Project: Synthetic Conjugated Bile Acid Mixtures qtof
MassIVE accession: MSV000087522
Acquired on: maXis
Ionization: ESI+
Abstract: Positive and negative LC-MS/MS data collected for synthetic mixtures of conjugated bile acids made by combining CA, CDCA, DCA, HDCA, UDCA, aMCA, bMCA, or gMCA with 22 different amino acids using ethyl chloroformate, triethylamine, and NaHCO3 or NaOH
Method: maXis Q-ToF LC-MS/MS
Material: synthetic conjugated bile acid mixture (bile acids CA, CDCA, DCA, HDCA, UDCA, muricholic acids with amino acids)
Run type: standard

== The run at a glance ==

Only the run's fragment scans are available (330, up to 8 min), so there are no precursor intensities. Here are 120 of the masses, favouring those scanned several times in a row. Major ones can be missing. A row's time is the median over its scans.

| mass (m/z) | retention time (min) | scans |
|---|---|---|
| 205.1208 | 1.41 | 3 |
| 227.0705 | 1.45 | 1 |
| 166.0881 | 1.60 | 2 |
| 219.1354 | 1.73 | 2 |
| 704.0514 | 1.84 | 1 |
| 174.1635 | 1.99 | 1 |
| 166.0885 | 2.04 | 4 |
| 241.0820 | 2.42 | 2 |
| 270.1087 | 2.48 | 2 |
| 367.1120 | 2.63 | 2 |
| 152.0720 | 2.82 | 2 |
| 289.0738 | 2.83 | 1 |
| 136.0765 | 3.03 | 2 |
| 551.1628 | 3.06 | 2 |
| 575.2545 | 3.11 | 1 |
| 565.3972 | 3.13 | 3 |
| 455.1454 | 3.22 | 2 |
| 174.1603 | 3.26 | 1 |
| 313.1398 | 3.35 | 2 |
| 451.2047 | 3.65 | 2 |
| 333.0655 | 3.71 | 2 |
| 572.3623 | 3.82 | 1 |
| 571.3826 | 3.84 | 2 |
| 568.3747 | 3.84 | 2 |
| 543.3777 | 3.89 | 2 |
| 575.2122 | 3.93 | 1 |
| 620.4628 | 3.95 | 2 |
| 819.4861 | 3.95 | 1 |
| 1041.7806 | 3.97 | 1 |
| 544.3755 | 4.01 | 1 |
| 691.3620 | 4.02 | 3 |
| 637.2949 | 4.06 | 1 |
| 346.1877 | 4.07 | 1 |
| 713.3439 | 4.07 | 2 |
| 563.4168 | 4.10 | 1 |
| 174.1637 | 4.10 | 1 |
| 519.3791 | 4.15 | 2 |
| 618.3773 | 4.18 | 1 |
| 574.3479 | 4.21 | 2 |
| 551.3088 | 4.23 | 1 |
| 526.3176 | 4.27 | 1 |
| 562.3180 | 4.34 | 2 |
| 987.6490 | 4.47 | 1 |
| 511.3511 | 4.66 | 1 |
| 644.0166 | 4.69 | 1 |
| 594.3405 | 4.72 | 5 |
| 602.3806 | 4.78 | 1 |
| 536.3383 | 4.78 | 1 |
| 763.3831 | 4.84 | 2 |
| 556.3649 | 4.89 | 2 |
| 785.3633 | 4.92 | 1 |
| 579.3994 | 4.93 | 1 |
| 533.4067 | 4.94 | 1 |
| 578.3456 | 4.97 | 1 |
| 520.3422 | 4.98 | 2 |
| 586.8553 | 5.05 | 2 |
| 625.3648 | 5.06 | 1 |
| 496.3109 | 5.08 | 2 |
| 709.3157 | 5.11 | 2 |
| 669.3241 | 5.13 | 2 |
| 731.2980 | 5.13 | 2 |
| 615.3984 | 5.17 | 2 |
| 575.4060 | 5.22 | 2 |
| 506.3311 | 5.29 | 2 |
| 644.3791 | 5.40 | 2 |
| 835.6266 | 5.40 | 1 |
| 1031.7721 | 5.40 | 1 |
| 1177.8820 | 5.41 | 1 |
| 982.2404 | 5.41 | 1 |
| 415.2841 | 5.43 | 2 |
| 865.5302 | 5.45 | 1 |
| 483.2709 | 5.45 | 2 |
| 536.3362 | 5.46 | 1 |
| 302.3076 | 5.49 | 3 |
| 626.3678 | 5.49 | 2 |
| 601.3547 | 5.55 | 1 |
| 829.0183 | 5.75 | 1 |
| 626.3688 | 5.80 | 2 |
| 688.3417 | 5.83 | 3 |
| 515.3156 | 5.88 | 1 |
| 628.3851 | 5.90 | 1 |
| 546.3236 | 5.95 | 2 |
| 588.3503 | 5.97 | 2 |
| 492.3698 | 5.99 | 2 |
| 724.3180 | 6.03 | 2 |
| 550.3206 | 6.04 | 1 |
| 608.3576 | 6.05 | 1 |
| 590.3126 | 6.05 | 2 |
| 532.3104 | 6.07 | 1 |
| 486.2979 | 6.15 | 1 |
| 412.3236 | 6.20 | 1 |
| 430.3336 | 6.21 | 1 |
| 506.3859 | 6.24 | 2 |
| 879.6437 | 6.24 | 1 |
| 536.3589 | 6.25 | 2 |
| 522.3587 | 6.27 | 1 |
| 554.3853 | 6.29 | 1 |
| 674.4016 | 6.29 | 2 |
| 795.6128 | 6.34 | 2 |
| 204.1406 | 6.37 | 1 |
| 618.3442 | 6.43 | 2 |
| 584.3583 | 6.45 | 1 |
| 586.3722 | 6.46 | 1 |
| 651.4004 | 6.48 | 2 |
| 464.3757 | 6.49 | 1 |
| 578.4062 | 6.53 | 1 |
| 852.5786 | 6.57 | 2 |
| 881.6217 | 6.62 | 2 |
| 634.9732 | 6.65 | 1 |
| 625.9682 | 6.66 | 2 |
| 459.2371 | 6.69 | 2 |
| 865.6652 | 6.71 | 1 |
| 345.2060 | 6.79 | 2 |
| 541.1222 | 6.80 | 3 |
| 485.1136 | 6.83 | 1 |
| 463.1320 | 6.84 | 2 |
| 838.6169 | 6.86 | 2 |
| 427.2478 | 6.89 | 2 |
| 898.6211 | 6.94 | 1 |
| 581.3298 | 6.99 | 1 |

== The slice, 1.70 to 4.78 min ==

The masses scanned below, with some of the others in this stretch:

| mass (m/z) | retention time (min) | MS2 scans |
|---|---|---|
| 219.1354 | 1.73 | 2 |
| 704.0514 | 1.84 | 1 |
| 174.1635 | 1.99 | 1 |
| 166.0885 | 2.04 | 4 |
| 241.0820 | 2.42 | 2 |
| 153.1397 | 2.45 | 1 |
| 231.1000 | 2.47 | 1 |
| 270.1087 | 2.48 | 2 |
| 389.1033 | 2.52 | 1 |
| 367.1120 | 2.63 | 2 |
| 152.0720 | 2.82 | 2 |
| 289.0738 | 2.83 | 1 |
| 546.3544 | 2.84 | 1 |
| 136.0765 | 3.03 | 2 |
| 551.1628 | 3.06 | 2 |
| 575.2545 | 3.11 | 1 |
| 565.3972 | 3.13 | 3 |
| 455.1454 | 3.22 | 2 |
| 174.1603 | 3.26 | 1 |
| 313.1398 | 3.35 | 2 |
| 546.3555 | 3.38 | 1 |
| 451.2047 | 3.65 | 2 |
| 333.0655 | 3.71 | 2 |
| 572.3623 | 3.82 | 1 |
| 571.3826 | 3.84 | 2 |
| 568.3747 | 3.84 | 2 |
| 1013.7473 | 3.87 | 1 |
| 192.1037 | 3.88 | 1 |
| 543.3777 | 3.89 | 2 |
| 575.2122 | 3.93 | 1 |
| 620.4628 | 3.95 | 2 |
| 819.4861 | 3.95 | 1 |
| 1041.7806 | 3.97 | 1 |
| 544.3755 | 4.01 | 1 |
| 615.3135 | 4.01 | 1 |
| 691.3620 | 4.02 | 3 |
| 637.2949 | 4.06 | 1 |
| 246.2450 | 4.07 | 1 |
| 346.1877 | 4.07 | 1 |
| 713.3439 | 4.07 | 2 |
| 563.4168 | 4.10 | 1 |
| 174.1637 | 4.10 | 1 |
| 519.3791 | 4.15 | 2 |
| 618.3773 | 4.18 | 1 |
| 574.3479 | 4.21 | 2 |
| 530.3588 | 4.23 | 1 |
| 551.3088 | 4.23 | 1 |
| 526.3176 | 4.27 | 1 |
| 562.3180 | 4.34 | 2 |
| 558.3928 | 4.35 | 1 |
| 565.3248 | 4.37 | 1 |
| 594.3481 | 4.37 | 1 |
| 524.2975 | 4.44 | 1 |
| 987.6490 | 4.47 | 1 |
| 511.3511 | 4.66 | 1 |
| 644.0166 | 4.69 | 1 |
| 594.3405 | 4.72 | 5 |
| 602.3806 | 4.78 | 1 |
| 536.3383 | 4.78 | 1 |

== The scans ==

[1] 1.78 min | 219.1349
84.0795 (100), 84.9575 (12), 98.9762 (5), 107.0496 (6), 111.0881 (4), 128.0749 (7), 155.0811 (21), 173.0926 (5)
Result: Composition C9H19N2O4+; not identified further. This scan alone may not settle the call.

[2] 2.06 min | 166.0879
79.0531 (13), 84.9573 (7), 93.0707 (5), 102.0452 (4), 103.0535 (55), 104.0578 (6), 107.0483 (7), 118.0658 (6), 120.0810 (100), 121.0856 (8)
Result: Level 3: C9H11NO2 | [M+H]+ | Phenylalanine or isomer | NC(Cc1ccccc1)C(=O)O. Class: Organic acids and derivatives / Carboxylic acids and derivatives.
Annotated peaks: m/z 79.0531 C6H7+ (loss of C3H5NO2) | m/z 93.0707 C7H9+ (loss of C2H3NO2) | m/z 103.0535 C8H7+ (loss of CH5NO2) | m/z 107.0483 C7H7O+ (loss of C2H5NO) | m/z 118.0658 C8H8N+ (loss of CH4O2) | m/z 120.0810 C8H10N+ (loss of CH2O2)

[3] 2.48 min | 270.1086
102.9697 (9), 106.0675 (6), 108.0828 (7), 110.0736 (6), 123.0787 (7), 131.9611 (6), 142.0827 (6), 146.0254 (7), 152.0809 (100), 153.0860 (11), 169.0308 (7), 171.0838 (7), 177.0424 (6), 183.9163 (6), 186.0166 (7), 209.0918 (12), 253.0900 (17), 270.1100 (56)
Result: Likely formula C9H17N3O5 ([M+Na]+, ion C9H17N3NaO5+). Confidence 0.87. Class: Carboxylic acids and derivatives. This scan alone may not settle the call.
Structure candidates for C9H17N3O5 [M+Na]+, most likely first: CC(O)C(=O)NC(CCCNC(N)=O)C(=O)O (in silico), p=0.11 | not listed, p=0.89
Annotated peaks: m/z 106.0675 C7H8N+ | m/z 108.0828 C7H10N+ | m/z 152.0809 C5H11N3NaO+ | m/z 209.0918 C8H14N2NaO3+ (loss of CH3NO2) | m/z 270.1100 precursor

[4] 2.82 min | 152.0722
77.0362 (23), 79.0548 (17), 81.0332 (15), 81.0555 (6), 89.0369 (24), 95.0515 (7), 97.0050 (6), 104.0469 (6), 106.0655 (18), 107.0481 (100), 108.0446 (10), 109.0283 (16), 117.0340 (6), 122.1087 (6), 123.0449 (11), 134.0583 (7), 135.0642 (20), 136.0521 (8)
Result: Likely formula C8H9NO2 ([M+H]+, ion C8H10NO2+). Confidence 0.81.
Structure candidates, most likely first: Norepinephrine, NCC(O)c1ccc(O)c(O)c1 as [M+H-H2O]+, p=0.17 | 4-(Aminomethyl)benzoic acid, NCc1ccc(C(=O)O)cc1 as [M+H]+, p=0.04 | (4-hydroxyphenyl)acetaldehyde oxime, ON=CCc1ccc(O)cc1 as [M+H]+, p=0.03 | not listed, p=0.76
Annotated peaks: m/z 79.0548 C6H7+ (loss of C2H3NO2) | m/z 81.0332 C5H5O+ (loss of C3H5NO) | m/z 106.0655 C7H8N+ (loss of CH2O2) | m/z 107.0481 C7H7O+ (loss of CH3NO) | m/z 108.0446 C6H6NO+ (loss of C2H4O) | m/z 109.0283 C6H5O2+ (loss of C2H5N) | m/z 117.0340 C8H5O+ (loss of H2O + NH3) | m/z 123.0449 C7H7O2+ (loss of CH3N)

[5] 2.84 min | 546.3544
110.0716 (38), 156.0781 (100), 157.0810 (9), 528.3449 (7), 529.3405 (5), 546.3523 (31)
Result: Likely formula C30H47N3O6 ([M+H]+, ion C30H48N3O6+). Confidence 0.98. Class: Steroids and steroid derivatives.
Structure candidates for C30H47N3O6 [M+H]+, most likely first: His-CA, CC(CCC(=O)NC(Cc1cnc[nH]1)C(=O)O)C1CCC2C3C(O)CC4CC(O)CCC4(C)C3CC(O)C12C, p=0.14 | His-bMCA, CC(CCC(=O)NC(Cc1cnc[nH]1)C(=O)O)C1CCC2C3C(O)C(O)C4CC(O)CCC4(C)C3CCC12C (in silico), p=0.08 | not listed, p=0.78
Annotated peaks: m/z 110.0716 C5H8N3+ | m/z 156.0781 C6H10N3O2+ | m/z 528.3449 C30H46N3O5+ (loss of H2O) | m/z 546.3523 precursor

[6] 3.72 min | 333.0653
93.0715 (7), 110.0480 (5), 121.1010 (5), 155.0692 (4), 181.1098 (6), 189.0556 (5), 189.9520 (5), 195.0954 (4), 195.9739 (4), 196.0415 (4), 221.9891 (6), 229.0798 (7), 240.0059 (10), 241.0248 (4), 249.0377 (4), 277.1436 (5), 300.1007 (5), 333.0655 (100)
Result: Tentatively Sulfadimethoxine, COc1cc(NS(=O)(=O)c2ccc(N)cc2)nc(OC)n1 (C12H14N4O4S, [M+Na]+). This ion alone may not settle the call. Confidence 0.60.
Annotated peaks: m/z 93.0715 C7H9+ | m/z 181.1098 C8H13N4O+ | m/z 229.0798 C11H14N2NaS+ | m/z 240.0059 C6H7N3NaO4S+ (loss of C6H7N) | m/z 333.0655 precursor

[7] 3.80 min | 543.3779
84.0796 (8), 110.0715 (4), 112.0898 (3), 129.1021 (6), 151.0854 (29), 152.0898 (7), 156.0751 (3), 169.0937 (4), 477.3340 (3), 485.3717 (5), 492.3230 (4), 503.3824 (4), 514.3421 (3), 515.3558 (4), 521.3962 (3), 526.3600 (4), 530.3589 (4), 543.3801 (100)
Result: [M+Na]+ of C30H52N2O5; probably Lys-CDCA, CC(CCC(=O)NC(CCCCN)C(=O)O)C1CCC2C3C(O)CC4CC(O)CCC4(C)C3CCC12C or a near isomer. Confidence 0.83. Class: Steroids and steroid derivatives. This scan alone may not settle the call.
Annotated peaks: m/z 84.0796 C5H10N+ | m/z 129.1021 C6H13N2O+ | m/z 151.0854 C6H12N2NaO+ | m/z 543.3801 precursor

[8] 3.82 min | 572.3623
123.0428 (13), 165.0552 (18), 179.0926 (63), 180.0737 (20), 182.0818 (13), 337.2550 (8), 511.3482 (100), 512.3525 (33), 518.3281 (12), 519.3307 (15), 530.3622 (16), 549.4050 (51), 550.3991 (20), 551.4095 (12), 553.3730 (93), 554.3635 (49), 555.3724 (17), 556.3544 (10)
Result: Ion formula probably C33H50NO7+. This scan alone may not settle the call.

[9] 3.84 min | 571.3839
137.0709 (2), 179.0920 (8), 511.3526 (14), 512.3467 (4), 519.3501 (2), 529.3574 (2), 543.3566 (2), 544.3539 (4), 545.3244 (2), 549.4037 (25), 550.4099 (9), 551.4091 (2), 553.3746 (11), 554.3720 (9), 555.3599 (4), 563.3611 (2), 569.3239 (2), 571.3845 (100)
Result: Composition C30H52N4NaO5+; not identified further.

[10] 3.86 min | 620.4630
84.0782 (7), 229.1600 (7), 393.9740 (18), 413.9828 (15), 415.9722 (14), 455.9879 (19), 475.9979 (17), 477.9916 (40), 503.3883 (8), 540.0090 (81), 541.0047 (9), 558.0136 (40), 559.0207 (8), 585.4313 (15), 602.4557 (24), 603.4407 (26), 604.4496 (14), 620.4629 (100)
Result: Composition C35H62N3O6+; not identified further. This scan alone may not settle the call. Some main peaks are unassigned, so the spectrum may be mixed.

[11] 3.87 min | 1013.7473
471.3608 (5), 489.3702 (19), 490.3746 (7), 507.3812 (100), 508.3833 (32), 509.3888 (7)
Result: [2M+H]+, C29H50N2O5, CC(CCC(=O)NC(CCCN)C(=O)O)C1CCC2C3C(O)CC4CC(O)CCC4(C)C3CCC12C, Ornithine-UDCA [level 2] Could also be Ornithine-HDCA (CC(CCC(=O)NC(CCCN)C(=O)O)C1CCC2C3CC(O)C4CC(O)CCC4(C)C3CCC12C).

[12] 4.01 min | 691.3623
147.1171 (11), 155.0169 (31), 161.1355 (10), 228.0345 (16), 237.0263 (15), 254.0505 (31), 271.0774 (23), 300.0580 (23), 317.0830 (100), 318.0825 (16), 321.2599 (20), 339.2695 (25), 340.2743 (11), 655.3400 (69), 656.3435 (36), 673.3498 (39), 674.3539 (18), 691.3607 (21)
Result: Candidate ion formulas, none certain: C40H49F2N2O6+ 0.50. Neutral losses: H2O to 673.3498, 2 H2O to 655.3400.

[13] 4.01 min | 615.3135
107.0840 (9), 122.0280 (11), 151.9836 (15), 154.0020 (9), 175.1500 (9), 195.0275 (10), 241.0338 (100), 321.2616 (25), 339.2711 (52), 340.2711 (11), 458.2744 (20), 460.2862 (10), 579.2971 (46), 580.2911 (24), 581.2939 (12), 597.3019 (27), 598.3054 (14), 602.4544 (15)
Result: Likely formula C30H50N2O7S2 ([M+H]+, ion C30H51N2O7S2+). Confidence 0.88. Class: Steroids and steroid derivatives.
Structure candidates for C30H50N2O7S2 [M+H]+, most likely first: CC(CCC(=O)NC(CSSCC(N)C(=O)O)C(=O)O)C1CCC2C3CCC4CC(O)CCC4(C)C3CC(O)C12C (in silico), p=0.23 | not listed, p=0.77
Annotated peaks: m/z 122.0280 C3H8NO2S+ | m/z 175.1500 C13H19+ | m/z 340.2711 C20H38NOS+ | m/z 579.2971 C30H47N2O5S2+ (loss of 2 H2O) | m/z 597.3019 C30H49N2O6S2+ (loss of H2O)

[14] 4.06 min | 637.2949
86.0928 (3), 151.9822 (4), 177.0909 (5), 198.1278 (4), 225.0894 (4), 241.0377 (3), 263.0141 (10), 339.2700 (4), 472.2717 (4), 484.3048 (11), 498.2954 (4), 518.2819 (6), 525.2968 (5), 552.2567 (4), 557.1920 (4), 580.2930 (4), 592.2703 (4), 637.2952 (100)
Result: Comes out with scan 13, and together they fit one molecule, C30H50N2O7S2, as [M+H]+ there and [M+Na]+ here. The ion is then C30H50N2NaO7S2+.

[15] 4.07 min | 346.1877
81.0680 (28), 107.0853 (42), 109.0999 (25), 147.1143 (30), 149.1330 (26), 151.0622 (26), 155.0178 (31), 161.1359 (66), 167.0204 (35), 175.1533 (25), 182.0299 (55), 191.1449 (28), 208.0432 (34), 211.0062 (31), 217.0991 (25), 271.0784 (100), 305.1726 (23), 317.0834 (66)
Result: No annotation.

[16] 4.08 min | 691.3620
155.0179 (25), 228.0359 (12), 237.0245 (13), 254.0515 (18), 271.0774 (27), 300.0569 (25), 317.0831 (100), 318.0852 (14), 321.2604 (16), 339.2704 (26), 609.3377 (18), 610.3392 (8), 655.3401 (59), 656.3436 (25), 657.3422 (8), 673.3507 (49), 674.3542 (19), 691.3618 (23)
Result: Candidate ion formulas, none certain: C39H51N2O9+ 0.19. Neutral losses: H2O to 673.3507, 2 H2O to 655.3401.

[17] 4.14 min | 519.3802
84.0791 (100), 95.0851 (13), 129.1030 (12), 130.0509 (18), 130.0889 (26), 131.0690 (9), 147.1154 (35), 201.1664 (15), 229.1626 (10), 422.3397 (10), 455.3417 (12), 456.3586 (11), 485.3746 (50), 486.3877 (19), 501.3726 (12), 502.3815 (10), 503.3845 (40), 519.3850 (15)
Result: Composition C30H51N2O5+; not identified further.

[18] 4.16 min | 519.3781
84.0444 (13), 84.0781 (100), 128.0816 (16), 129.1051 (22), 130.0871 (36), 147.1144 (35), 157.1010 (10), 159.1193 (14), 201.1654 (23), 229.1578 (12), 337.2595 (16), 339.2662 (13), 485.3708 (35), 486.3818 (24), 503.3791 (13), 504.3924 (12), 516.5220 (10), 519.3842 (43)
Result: Composition C30H51N2O5+; not identified further. This scan alone may not settle the call.

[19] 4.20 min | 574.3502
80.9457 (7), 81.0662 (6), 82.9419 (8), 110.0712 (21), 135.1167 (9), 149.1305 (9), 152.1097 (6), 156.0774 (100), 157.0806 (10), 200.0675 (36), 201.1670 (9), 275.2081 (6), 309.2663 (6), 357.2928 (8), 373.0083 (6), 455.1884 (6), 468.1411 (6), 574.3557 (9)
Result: Ion formula probably C31H48N3O7+. Confidence 0.88.
Annotated peaks: m/z 110.0712 C5H8N3+ | m/z 135.1167 C10H15+ | m/z 149.1305 C6H17N2O2+ | m/z 156.0774 C6H10N3O2+ | m/z 200.0675 C7H10N3O4+ | m/z 201.1670 C15H21+ | m/z 357.2928 C23H37N2O+ | m/z 574.3557 precursor

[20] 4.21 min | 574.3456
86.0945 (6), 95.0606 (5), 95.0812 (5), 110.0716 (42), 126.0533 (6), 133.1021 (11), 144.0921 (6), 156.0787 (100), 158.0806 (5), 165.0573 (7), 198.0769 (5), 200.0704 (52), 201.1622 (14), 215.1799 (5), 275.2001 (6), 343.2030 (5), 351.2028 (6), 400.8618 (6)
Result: Ion formula probably C31H48N3O7+. This scan alone may not settle the call. Confidence 0.86.
Annotated peaks: m/z 95.0606 C5H7N2+ | m/z 110.0716 C5H8N3+ | m/z 133.1021 C10H13+ | m/z 156.0787 C6H10N3O2+ | m/z 165.0573 C9H9O3+ | m/z 198.0769 C9H12NO4+ | m/z 200.0704 C12H10NO2+ | m/z 201.1622 C10H21N2O2+ | m/z 215.1799 C16H23+ | m/z 343.2030 C20H27N2O3+

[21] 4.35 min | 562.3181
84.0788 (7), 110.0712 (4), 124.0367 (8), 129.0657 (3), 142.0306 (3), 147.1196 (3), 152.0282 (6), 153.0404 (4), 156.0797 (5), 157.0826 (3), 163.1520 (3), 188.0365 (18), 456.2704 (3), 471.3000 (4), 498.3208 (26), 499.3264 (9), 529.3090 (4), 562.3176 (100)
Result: Ion formula probably C29H49NNaO6S+. Confidence 0.62.
Structure candidates for C29H49NO6S [M+Na]+, most likely first: CC(CCC(=O)N1CCCC(S(=O)(=O)O)C1)C1CCC2C3CCC4CC(O)CCC4(C)C3CC(O)C12C, p=0.08 | CC(CCC(=O)N1CCC(S(=O)(=O)O)CC1)C1CCC2C3CCC4CC(O)CCC4(C)C3CC(O)C12C, p=0.06 | CC(CCC(=O)N1CCCC1CS(=O)(=O)O)C1CCC2C3CCC4CC(O)CCC4(C)C3CC(O)C12C, p=0.05 | not listed, p=0.81
Annotated peaks: m/z 124.0367 C4H7NNaO2+ | m/z 147.1196 C8H19S+ | m/z 153.0404 C4H9O6+ | m/z 156.0797 C9H11NNa+ | m/z 562.3176 precursor

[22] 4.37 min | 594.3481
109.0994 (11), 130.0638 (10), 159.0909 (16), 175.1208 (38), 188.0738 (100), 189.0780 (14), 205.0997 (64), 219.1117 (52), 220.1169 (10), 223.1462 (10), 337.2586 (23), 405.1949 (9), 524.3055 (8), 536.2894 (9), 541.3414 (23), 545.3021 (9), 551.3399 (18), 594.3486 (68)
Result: Candidate ion formulas, none certain: C30H54NNaO7P+ 0.16. Neutral losses: HNCO to 551.3399.

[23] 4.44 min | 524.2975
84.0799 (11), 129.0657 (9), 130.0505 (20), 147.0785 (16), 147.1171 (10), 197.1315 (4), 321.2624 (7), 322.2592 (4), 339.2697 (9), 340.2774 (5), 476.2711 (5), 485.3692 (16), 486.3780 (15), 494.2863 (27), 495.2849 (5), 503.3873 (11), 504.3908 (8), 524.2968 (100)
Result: Ion formula probably C29H43NNaO6+. This ion alone may not settle the call. Confidence 0.80.
Annotated peaks: m/z 84.0799 C5H10N+ | m/z 130.0505 C5H8NO3+ | m/z 147.0785 C8H12NaO+ | m/z 147.1171 C11H15+ | m/z 322.2592 C16H36NO5+ | m/z 494.2863 C28H41NNaO5+ (loss of CH2O) | m/z 524.2968 precursor

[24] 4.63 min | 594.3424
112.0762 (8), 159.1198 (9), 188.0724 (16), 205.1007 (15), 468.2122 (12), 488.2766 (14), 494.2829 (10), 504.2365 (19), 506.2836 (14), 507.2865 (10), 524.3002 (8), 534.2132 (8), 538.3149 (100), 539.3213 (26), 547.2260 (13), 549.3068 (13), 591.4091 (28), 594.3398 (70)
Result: [M+Na]+ of C33H49NO7; a weak lead is Ldopa-udca, CC(CCC(=O)NC(Cc1ccc(O)c(O)c1)C(=O)O)C1CCC2C3C(O)CC4CC(O)CCC4(C)C3CCC12C or something close to it. Confidence 0.69. Class: Steroids and steroid derivatives. This scan alone may not settle the call.
Structure candidates for C33H49NO7 [M+Na]+, most likely first: Ldopa-udca, CC(CCC(=O)NC(Cc1ccc(O)c(O)c1)C(=O)O)C1CCC2C3C(O)CC4CC(O)CCC4(C)C3CCC12C, p=0.27 | not listed, p=0.73
Annotated peaks: m/z 112.0762 C6H10NO+ | m/z 188.0724 C11H10NO2+ | m/z 488.2766 C29H39NNaO4+ | m/z 594.3398 precursor

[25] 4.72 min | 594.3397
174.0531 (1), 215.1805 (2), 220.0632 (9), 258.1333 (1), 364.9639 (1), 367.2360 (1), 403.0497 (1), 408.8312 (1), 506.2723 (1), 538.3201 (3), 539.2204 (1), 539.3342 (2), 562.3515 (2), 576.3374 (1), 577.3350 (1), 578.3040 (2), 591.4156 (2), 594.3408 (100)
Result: [M+Na]+ of C33H49NO7; probably Ldopa-udca, CC(CCC(=O)NC(Cc1ccc(O)c(O)c1)C(=O)O)C1CCC2C3C(O)CC4CC(O)CCC4(C)C3CCC12C or a near isomer. Confidence 0.74. Class: Steroids and steroid derivatives. This scan alone may not settle the call.
Structure candidates for C33H49NO7 [M+Na]+, most likely first: Ldopa-udca, CC(CCC(=O)NC(Cc1ccc(O)c(O)c1)C(=O)O)C1CCC2C3C(O)CC4CC(O)CCC4(C)C3CCC12C, p=0.30 | not listed, p=0.70
Annotated peaks: m/z 174.0531 C8H9NNaO2+ | m/z 220.0632 C11H10NO4+ | m/z 576.3374 C33H47NNaO6+ (loss of H2O) | m/z 594.3408 precursor

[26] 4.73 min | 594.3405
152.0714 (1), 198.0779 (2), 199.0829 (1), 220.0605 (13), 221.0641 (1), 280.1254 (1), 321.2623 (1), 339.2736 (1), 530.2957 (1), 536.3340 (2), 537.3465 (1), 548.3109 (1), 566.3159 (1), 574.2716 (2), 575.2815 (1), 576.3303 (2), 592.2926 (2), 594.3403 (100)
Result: [M+Na]+ of C33H49NO7. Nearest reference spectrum Ldopa-udca, CC(CCC(=O)NC(Cc1ccc(O)c(O)c1)C(=O)O)C1CCC2C3C(O)CC4CC(O)CCC4(C)C3CCC12C; the fit is partial, so an isomer is as likely.
Annotated peaks: m/z 152.0714 C8H10NO2+ | m/z 198.0779 C9H12NO4+ | m/z 536.3340 C31H47NNaO5+ (loss of C2H2O2) | m/z 576.3303 C33H47NNaO6+ (loss of H2O) | m/z 594.3403 precursor

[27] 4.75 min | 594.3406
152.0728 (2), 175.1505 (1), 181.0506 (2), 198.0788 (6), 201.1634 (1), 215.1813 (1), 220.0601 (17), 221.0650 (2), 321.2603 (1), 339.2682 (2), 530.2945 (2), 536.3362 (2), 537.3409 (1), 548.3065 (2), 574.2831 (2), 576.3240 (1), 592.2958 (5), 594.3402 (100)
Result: Formula C33H49NO7, ion [M+Na]+. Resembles Ldopa-udca (C12CC(O)CCC1(C)C1CCC3(C)C(C(C)CCC(=O)NC(Cc4ccc(O)c(O)c4)C(=O)O)CCC3C1C(O)C2) but not peak for peak; possibly an isomer.
Annotated peaks: m/z 152.0728 C8H10NO2+ | m/z 181.0506 C9H9O4+ | m/z 198.0788 C9H12NO4+ | m/z 215.1813 C16H23+ | m/z 594.3402 precursor

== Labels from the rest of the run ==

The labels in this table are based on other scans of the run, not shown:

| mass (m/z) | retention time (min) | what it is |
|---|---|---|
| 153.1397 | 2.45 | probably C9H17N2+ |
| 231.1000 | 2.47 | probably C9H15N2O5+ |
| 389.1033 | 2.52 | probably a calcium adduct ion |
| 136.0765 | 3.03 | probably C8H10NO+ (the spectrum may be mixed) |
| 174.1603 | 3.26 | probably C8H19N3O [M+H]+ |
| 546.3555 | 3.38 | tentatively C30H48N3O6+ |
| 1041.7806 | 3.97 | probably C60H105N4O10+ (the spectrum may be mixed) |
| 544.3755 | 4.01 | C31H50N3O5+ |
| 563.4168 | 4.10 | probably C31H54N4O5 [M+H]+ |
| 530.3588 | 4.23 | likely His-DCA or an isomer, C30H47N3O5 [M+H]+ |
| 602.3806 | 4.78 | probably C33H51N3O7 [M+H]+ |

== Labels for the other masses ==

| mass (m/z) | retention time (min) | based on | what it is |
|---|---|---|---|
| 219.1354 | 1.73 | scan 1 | probably C9H19N2O4+ |
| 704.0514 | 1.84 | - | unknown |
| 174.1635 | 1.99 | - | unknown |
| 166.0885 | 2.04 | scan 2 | tentatively Phenylalanine or an isomer, C9H11NO2 [M+H]+ |
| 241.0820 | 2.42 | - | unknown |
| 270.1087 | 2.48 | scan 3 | probably C9H17N3O5 [M+Na]+ |
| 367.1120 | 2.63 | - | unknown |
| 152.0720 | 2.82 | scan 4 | probably C8H9NO2 [M+H]+ |
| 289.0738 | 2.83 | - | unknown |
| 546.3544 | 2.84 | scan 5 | probably C30H47N3O6 [M+H]+ |
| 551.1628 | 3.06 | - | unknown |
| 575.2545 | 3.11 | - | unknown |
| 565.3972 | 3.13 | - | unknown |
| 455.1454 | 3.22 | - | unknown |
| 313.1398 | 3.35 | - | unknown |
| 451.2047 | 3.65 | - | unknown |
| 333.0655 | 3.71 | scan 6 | tentatively Sulfadimethoxine, C12H14N4O4S [M+Na]+, often an added standard |
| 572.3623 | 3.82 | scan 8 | tentatively C33H50NO7+ |
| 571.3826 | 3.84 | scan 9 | probably C30H52N4NaO5+ |
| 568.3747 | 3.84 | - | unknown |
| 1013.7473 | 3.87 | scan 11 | putatively Ornithine-UDCA or an isomer, C29H50N2O5 [2M+H]+ |
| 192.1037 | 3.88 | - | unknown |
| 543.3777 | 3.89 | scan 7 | likely Lys-CDCA or an isomer, C30H52N2O5 [M+Na]+ |
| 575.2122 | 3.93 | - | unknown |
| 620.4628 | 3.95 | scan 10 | probably C35H62N3O6+ (the spectrum may be mixed) |
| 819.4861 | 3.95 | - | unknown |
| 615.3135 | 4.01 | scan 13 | probably C30H50N2O7S2 [M+H]+ |
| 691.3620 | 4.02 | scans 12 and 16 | unknown |
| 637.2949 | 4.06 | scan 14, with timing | probably [M+Na]+ of the molecule that gives 615.3135 (C30H50N2O7S2) |
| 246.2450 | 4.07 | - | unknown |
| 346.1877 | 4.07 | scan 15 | unknown |
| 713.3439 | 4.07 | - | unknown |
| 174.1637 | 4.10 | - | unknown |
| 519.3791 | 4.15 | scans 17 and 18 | probably C30H51N2O5+ |
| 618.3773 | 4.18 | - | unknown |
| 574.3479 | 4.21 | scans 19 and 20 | tentatively C31H48N3O7+ |
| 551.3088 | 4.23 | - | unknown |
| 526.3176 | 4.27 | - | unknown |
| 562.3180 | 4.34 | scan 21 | tentatively C29H49NNaO6S+ |
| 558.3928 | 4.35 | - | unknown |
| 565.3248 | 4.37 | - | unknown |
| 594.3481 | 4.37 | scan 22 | unknown |
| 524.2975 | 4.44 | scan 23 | tentatively C29H43NNaO6+ |
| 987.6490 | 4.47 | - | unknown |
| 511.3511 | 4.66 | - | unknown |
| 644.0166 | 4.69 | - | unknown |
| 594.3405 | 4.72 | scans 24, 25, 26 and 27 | likely Ldopa-udca or an isomer, C33H49NO7 [M+Na]+ |
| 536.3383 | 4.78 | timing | probably [M+H-2H2O]+ of the molecule that gives 594.3405 (likely Ldopa-udca or an isomer) |

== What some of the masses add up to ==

- At 4.01 min, 2 masses probably come from one molecule, C30H50N2O7S2: 615.3135 [M+H]+ and 637.2949 [M+Na]+.
- At 4.72 min, 2 masses probably come from one molecule, likely Ldopa-udca or an isomer (C33H49NO7): 594.3405 [M+Na]+ and 536.3383 [M+H-2H2O]+.